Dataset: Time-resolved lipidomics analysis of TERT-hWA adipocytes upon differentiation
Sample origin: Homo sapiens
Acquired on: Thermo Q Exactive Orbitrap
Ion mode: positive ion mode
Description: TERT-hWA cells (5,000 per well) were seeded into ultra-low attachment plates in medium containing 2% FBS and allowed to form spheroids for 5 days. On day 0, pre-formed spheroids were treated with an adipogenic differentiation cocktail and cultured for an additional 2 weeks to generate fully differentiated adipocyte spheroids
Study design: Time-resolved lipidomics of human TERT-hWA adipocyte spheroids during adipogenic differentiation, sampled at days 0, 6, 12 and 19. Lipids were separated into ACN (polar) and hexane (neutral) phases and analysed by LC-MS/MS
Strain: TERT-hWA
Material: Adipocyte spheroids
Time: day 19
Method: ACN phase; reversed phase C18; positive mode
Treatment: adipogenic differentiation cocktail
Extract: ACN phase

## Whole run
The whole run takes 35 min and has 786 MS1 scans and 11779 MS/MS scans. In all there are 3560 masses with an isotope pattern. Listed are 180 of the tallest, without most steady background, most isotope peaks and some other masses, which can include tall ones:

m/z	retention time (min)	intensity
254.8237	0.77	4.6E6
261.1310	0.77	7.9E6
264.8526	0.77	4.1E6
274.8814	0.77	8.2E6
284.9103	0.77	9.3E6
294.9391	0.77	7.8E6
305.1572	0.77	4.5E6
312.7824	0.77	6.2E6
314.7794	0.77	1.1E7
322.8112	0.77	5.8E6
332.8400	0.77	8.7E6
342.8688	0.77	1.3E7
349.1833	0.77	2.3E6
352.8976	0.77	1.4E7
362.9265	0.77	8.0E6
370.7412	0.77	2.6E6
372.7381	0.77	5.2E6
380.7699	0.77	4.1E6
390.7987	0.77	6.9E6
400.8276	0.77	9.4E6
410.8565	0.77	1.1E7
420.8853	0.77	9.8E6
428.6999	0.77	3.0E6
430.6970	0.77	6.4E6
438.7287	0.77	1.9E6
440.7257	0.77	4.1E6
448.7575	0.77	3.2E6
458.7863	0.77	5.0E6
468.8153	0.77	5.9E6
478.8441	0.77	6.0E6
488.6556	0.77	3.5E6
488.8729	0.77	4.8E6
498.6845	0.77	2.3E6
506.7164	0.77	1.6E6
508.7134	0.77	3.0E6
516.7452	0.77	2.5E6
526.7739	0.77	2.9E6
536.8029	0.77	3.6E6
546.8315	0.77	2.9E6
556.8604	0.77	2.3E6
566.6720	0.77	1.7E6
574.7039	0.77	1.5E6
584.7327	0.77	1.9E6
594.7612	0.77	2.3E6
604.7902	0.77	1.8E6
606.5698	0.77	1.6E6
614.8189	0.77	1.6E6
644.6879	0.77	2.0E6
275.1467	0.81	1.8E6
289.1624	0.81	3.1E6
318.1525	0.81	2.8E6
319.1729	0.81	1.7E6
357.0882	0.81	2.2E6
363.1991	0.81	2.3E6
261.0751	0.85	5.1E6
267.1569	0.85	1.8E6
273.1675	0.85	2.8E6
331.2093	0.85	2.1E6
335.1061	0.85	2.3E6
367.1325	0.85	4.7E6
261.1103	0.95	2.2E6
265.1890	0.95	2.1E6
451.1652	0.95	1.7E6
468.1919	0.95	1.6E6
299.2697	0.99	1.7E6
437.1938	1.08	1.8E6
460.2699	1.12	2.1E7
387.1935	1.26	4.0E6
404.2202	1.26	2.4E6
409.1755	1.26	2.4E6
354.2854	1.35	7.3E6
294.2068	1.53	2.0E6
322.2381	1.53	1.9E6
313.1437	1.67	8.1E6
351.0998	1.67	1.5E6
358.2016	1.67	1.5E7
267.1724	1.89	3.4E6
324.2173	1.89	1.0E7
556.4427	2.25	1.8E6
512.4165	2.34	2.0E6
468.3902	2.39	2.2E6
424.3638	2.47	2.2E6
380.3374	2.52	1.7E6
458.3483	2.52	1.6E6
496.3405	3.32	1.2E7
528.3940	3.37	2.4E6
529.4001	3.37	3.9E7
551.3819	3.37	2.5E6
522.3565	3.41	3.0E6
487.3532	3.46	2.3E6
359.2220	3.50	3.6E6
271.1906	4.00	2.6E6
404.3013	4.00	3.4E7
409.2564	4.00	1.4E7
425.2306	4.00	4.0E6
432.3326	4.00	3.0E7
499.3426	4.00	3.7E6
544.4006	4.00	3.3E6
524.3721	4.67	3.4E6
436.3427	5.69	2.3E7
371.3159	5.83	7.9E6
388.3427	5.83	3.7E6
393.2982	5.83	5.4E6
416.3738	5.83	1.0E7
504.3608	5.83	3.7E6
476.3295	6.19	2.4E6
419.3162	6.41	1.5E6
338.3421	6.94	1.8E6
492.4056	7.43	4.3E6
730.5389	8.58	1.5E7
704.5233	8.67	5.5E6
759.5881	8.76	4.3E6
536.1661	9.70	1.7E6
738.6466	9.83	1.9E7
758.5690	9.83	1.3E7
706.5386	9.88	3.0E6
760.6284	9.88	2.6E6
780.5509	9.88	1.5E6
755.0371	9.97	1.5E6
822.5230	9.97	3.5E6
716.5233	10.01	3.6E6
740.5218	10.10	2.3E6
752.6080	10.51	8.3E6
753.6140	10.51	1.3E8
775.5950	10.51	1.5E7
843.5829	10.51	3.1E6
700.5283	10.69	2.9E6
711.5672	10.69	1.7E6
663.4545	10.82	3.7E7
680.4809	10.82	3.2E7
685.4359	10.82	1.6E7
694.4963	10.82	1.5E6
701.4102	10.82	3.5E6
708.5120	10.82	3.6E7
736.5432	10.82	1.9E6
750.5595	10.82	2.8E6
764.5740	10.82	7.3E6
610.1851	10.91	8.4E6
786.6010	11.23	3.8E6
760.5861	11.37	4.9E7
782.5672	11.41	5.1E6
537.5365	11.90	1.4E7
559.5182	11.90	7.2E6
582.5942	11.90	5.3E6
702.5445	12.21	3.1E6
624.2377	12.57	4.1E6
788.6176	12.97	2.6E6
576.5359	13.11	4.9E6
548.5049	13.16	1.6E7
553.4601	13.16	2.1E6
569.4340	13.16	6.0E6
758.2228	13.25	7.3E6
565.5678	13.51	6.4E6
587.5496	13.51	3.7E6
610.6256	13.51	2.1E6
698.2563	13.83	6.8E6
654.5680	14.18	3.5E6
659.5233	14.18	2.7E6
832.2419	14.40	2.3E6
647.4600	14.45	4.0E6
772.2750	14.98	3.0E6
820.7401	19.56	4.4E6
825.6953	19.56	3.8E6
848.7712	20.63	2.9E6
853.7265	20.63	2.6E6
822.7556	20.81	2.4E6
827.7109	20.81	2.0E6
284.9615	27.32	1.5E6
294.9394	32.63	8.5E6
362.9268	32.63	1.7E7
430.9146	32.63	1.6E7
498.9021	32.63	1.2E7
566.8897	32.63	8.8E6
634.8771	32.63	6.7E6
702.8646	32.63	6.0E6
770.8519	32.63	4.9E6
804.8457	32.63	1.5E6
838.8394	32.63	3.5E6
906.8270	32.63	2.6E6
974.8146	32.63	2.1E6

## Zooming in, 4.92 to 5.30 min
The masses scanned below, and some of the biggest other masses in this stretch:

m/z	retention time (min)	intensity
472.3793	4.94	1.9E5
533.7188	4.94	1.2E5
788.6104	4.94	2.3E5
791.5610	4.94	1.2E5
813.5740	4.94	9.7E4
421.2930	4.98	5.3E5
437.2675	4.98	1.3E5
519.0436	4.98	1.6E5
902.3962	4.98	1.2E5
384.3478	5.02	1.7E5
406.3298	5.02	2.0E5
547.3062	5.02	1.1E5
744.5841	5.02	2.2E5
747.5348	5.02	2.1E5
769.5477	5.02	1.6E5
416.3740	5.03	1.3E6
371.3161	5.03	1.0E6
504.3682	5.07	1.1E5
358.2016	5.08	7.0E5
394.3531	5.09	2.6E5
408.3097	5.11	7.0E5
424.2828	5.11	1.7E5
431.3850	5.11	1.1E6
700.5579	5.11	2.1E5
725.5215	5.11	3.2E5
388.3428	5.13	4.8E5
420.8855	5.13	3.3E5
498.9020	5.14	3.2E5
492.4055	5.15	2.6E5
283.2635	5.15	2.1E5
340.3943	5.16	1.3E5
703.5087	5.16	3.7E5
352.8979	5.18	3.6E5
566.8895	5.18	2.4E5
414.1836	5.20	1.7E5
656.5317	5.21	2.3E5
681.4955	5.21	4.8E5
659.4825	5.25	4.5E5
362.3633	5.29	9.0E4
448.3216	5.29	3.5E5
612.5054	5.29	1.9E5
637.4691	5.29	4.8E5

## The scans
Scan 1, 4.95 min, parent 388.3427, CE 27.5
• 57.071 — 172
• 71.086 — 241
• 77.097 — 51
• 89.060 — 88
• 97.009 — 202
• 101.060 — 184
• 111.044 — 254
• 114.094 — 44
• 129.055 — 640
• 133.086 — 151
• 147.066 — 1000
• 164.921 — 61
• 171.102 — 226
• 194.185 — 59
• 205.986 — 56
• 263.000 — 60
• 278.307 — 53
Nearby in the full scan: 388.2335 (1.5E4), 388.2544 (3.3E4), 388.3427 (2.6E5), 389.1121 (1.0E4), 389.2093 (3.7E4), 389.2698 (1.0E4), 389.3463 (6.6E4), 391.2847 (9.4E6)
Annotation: Best structure, with high confidence: Di(2-ethylhexyl) adipate, CCCCC(CC)COC(=O)CCCCC(=O)OCC(CC)CCCC (C22H42O4, [M+NH4]+). Confidence 0.91. Likely class: Fatty Acyls.
Annotated peaks: 57.071 = C4H9+ from *CCCC | 71.086 = C5H11+ | 101.060 = C5H9O2+ | 111.044 = C6H7O2+ | 129.055 = C6H9O3+ | 147.066 = C6H11O4+ | 171.102 = C9H15O3+
Candidates for C22H42O4 [M+NH4]+, with the chance of each: Di(2-ethylhexyl) adipate, CCCCC(CC)COC(=O)CCCCC(=O)OCC(CC)CCCC: 91% | something else: 9%

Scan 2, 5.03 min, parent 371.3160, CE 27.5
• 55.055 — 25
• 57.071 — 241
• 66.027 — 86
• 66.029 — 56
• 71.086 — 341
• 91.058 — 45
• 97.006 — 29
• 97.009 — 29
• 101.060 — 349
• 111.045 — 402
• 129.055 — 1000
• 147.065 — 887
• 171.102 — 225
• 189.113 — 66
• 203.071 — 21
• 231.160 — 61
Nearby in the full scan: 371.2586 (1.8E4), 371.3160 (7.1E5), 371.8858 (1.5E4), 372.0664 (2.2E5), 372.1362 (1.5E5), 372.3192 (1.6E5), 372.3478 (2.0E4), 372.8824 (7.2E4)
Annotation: Level 3: C22H42O4 | [M+H]+ | Di(2-ethylhexyl) adipate or isomer | CCCCC(CC)COC(=O)CCCCC(=O)OCC(CC)CCCC. Belongs to Fatty Acyls.
Annotated peaks: 55.055 = C4H7+ | 57.071 = C4H9+ | 71.086 = C5H11+ | 101.060 = C5H9O2+ | 111.045 = C6H7O2+ | 129.055 = C6H9O3+ | 147.065 = C6H11O4+

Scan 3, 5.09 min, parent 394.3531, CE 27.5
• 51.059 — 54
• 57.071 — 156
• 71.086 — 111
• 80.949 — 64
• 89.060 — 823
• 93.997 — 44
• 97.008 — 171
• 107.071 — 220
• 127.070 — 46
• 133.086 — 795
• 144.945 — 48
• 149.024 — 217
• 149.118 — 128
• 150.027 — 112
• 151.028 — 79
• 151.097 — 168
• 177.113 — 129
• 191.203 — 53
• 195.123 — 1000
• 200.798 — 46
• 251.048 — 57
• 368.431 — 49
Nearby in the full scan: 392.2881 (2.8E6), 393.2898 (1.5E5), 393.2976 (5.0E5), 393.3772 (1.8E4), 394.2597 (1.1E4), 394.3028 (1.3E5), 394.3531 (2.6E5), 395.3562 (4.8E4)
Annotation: Ion C21H48NO5+, likely [M+NH4]+ of C21H44O5; structure open. Confidence 0.94. Likely class: Organooxygen compounds.
Annotated peaks: 57.071 = C4H9+ | 71.086 = C5H11+ | 107.071 = C4H11O3+ | 149.118 = C7H17O3+ | 151.097 = C6H15O4+ | 195.123 = C8H19O5+
Candidates for C21H44O5 [M+NH4]+, with the chance of each: 2-[2-[2-(2-tridecoxyethoxy)ethoxy]ethoxy]ethanol, CCCCCCCCCCCCCOCCOCCOCCOCCO: 13% | 2-[2-[2-(2-tridecan-7-yloxyethoxy)ethoxy]ethoxy]ethanol, CCCCCCC(CCCCCC)OCCOCCOCCOCCO: 6% | CCCCCCCCCCCC(C)OCCOCCOCCOCCO (in silico): 4% | something else: 77%

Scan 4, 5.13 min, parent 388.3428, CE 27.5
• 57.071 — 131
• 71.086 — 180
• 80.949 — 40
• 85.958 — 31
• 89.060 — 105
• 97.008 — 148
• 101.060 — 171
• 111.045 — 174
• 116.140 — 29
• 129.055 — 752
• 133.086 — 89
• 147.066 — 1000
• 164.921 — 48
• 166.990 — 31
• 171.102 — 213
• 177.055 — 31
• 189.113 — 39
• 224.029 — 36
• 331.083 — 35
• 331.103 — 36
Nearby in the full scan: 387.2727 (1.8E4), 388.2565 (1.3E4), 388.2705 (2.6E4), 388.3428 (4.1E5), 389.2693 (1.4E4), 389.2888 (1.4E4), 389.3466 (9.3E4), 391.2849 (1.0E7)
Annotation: Best structure, with high confidence: Di(2-ethylhexyl) adipate, CCCCC(CC)COC(=O)CCCCC(=O)OCC(CC)CCCC (C22H42O4, [M+NH4]+). Confidence 0.91. Likely class: Fatty Acyls.
Annotated peaks: 57.071 = C4H9+ from *CCCC | 71.086 = C5H11+ | 101.060 = C5H9O2+ | 111.045 = C6H7O2+ | 129.055 = C6H9O3+ | 147.066 = C6H11O4+ | 171.102 = C9H15O3+
Candidates for C22H42O4 [M+NH4]+, with the chance of each: Di(2-ethylhexyl) adipate, CCCCC(CC)COC(=O)CCCCC(=O)OCC(CC)CCCC: 91% | something else: 9%

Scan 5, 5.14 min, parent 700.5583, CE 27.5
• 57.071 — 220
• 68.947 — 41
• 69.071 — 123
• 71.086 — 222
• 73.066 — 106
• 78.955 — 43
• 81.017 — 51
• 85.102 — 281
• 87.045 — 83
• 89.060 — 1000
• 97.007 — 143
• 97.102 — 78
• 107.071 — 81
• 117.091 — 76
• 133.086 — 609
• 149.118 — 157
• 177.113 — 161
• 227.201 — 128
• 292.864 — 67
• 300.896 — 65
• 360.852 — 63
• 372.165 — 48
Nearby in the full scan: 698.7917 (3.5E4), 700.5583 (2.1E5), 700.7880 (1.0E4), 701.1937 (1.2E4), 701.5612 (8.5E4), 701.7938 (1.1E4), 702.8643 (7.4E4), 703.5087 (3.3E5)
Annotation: Ion C36H78NO11+, likely [M+NH4]+ of C36H74O11; structure open. Confidence 0.95. Likely class: Organooxygen compounds.
Annotated peaks: 57.071 = C4H9+ | 69.071 = C5H9+ | 71.086 = C5H11+ | 73.066 = C4H9O+ | 85.102 = C6H13+ | 87.045 = C4H7O2+ | 89.060 = C4H9O2+ | 97.102 = C7H13+ | 107.071 = C4H11O3+ | 117.091 = C6H13O2+ | 133.086 = C6H13O3+ | 149.118 = C7H17O3+ | 177.113 = C8H17O4+ | 227.201 = C14H27O2+
Candidates for C36H74O11 [M+NH4]+, with the chance of each: CCCCCCCCCCCCCCCCOCCOCCOCCOCCOCCOCCOCCOCCOCCOCCO: 51% | something else: 49%

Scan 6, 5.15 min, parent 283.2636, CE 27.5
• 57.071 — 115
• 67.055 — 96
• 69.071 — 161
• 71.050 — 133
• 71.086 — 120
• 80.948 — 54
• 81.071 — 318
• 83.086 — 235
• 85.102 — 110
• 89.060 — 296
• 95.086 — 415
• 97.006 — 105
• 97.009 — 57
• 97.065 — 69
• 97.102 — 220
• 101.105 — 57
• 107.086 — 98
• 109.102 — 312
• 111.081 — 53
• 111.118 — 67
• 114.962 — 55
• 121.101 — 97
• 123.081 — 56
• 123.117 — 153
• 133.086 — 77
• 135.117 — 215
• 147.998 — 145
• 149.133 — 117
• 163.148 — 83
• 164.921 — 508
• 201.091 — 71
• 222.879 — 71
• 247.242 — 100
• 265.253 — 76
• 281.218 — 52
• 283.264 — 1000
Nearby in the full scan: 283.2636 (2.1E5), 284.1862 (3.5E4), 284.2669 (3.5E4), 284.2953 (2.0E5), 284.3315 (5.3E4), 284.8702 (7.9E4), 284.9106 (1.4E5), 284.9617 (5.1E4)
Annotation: Ion C18H35O2+, likely [M+H]+ of C18H34O2; structure open. Confidence 0.77.
Annotated peaks: 57.071 = C4H9+ | 67.055 = C5H7+ | 69.071 = C5H9+ | 71.050 = C4H7O+ | 71.086 = C5H11+ | 81.071 = C6H9+ | 83.086 = C6H11+ | 85.102 = C6H13+ | 95.086 = C7H11+ | 97.065 = C6H9O+ | 97.102 = C7H13+ | 107.086 = C8H11+ | 109.102 = C8H13+ | 111.081 = C7H11O+ | 111.118 = C8H15+ | 121.101 = C9H13+ | 123.081 = C8H11O+ | 123.117 = C9H15+ | 135.117 = C10H15+ | 149.133 = C11H17+ | 247.242 = C18H31+ (2 H2O lost) | 265.253 = C18H33O+ (H2O lost) | 283.264 = precursor

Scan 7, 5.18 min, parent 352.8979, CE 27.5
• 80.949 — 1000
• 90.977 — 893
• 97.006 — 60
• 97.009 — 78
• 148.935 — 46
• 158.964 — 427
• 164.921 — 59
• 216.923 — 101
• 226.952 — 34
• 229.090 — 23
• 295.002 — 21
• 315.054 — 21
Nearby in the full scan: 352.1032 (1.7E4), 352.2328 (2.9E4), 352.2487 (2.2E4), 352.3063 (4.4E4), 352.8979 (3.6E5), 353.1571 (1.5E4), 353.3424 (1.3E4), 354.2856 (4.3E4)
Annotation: Likely inorganic or metal-containing ion. Confidence 0.80.

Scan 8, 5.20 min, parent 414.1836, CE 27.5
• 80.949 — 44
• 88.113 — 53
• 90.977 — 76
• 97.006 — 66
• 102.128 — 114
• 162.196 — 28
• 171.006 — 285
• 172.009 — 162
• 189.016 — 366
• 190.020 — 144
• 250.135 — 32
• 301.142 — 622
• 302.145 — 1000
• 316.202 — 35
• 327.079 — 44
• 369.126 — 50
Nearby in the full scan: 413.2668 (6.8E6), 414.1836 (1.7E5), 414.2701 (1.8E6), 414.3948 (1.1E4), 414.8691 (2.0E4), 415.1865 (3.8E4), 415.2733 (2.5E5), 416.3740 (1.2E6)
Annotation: Fragments with one fitting formula: 102.128 C6H16N+, 88.113 C5H14N+. No formula scored well. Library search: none. The spectrum may be mixed.

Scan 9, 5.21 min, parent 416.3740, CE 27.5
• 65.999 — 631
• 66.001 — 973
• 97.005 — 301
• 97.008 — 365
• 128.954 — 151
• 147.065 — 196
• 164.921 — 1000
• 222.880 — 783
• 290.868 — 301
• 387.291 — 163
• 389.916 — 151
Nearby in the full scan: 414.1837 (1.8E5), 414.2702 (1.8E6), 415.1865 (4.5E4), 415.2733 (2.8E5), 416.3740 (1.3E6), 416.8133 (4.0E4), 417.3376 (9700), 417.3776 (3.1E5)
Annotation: Ion formula probably C24H50NO4+. A better scan would help confirm this. Some main peaks are unassigned, so the spectrum may be mixed.

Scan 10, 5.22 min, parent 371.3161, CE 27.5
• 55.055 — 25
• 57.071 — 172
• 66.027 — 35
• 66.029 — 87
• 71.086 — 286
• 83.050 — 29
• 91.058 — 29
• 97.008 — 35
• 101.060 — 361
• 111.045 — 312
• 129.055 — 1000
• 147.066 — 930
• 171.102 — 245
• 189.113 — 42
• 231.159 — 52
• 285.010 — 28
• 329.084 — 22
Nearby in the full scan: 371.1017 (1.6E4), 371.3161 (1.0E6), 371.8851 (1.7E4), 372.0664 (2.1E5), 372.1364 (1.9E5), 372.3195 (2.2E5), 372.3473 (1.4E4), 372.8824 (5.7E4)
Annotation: [M+H]+ of C22H42O4. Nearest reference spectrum Di(2-ethylhexyl) adipate, CCCCC(CC)COC(=O)CCCCC(=O)OCC(CC)CCCC; the fit is partial, so an isomer is as likely. Compound class: Lipids and lipid-like molecules > Fatty Acyls.
Annotated peaks: 55.055 = C4H7+ | 57.071 = C4H9+ | 71.086 = C5H11+ | 101.060 = C5H9O2+ | 111.045 = C6H7O2+ | 129.055 = C6H9O3+ | 147.066 = C6H11O4+

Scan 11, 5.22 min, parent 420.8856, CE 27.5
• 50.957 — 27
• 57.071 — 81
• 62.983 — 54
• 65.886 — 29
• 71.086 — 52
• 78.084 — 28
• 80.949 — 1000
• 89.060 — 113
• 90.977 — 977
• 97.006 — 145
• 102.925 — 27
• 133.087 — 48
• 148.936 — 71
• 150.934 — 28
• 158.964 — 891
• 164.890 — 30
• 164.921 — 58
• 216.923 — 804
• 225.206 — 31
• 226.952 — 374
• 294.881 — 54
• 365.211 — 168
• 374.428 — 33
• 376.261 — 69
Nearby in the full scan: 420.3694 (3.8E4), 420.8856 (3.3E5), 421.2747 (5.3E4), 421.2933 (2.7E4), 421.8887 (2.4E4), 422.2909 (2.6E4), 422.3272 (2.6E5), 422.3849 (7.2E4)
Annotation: Likely inorganic or metal-containing ion. Confidence 0.80.

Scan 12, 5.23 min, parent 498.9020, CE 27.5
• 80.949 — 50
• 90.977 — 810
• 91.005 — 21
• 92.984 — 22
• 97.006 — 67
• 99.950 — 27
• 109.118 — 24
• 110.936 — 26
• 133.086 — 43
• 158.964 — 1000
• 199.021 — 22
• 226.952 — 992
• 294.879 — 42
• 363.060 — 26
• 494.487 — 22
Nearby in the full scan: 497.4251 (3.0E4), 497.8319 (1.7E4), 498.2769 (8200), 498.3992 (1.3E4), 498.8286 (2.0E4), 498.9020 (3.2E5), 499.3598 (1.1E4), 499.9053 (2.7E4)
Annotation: Likely salt cluster ion. Confidence 0.96.

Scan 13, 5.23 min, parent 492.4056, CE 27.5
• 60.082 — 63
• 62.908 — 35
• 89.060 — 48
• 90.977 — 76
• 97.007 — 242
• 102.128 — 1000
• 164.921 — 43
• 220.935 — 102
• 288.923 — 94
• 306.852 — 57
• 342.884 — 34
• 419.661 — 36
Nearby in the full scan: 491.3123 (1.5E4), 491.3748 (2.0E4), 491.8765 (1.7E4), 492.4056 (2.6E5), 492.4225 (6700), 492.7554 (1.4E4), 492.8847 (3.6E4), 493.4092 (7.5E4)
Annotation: Ion formula probably C30H54NO4+. Confidence 0.82.
Annotated peaks: 60.082 = C3H10N+ | 102.128 = C6H16N+

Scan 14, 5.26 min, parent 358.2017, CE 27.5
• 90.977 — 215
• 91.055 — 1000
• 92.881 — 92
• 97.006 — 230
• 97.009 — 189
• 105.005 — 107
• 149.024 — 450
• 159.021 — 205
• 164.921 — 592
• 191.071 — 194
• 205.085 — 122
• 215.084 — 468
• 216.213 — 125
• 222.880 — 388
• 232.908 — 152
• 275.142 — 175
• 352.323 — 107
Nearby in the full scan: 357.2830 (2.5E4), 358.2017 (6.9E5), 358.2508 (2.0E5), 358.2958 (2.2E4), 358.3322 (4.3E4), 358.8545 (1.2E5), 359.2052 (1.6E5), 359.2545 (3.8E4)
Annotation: Ion formula probably C21H28NO4+. A better scan would help confirm this. Some main peaks are unassigned, so the spectrum may be mixed.

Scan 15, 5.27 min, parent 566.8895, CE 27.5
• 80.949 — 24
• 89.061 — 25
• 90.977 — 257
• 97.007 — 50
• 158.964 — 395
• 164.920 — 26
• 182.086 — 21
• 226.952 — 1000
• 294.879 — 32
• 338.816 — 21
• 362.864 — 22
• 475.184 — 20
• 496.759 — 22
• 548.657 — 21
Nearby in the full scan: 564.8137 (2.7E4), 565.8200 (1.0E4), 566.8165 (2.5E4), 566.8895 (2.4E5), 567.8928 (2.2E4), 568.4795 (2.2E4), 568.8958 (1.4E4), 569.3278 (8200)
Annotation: Likely salt cluster ion. Confidence 0.80.

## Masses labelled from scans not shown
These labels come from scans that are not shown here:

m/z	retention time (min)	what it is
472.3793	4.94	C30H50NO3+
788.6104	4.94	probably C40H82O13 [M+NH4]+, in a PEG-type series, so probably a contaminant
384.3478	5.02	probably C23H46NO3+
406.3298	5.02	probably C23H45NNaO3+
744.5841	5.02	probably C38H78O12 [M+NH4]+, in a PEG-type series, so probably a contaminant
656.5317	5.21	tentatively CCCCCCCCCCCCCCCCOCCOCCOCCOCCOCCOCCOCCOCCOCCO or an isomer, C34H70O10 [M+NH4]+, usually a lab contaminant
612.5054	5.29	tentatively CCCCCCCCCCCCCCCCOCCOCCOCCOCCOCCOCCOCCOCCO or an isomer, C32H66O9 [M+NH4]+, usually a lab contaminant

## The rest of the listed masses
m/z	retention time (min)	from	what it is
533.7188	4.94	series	probably an ethoxylated polymer, in a series with steps of C2H4O
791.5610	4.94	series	probably an ethoxylated polymer, in a series with steps of C2H4O
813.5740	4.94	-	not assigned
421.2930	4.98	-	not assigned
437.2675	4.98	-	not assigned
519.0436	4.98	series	probably an ethoxylated polymer, in a series with steps of C2H4O
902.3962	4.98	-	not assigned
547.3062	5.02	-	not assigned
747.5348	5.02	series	probably an ethoxylated polymer, in a series with steps of C2H4O
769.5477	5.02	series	probably an ethoxylated polymer, in a series with steps of C2H4O
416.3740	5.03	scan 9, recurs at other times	tentatively C24H50NO4+ (the spectrum may be mixed) (perhaps background, or a peak's tail)
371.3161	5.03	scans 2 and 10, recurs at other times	tentatively Di(2-ethylhexyl) adipate or an isomer, C22H42O4 [M+H]+, usually a lab contaminant (perhaps background, or a peak's tail)
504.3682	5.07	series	probably an ethoxylated polymer, in a series with steps of C2H4O
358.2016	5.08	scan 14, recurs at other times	tentatively C21H28NO4+ (the spectrum may be mixed) (perhaps background, or a peak's tail)
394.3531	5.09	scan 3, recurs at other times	probably C21H44O5 [M+NH4]+ (perhaps background, or a peak's tail)
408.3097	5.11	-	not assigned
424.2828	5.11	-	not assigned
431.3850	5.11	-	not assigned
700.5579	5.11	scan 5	probably C36H74O11 [M+NH4]+, in a PEG-type series, so probably a contaminant
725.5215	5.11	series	probably an ethoxylated polymer, in a series with steps of C2H4O
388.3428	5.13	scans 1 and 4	Di(2-ethylhexyl) adipate, C22H42O4 [M+NH4]+, usually a lab contaminant
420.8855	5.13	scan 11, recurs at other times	probably an inorganic or metal-containing ion (perhaps background, or a peak's tail)
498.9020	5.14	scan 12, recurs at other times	probably a salt cluster ion (perhaps background, or a peak's tail)
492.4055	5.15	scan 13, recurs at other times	tentatively C30H54NO4+ (perhaps background, or a peak's tail)
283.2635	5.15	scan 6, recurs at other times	probably C18H34O2 [M+H]+ (perhaps background, or a peak's tail)
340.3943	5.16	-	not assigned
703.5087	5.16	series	probably an ethoxylated polymer, in a series with steps of C2H4O
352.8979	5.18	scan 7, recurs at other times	probably an inorganic or metal-containing ion (perhaps background, or a peak's tail)
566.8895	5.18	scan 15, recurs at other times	probably a salt cluster ion (perhaps background, or a peak's tail)
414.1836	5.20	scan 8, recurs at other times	not assigned (perhaps background, or a peak's tail)
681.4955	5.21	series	probably an ethoxylated polymer, in a series with steps of C2H4O
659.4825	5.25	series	probably an ethoxylated polymer, in a series with steps of C2H4O
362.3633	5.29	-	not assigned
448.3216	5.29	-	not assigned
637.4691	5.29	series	probably an ethoxylated polymer, in a series with steps of C2H4O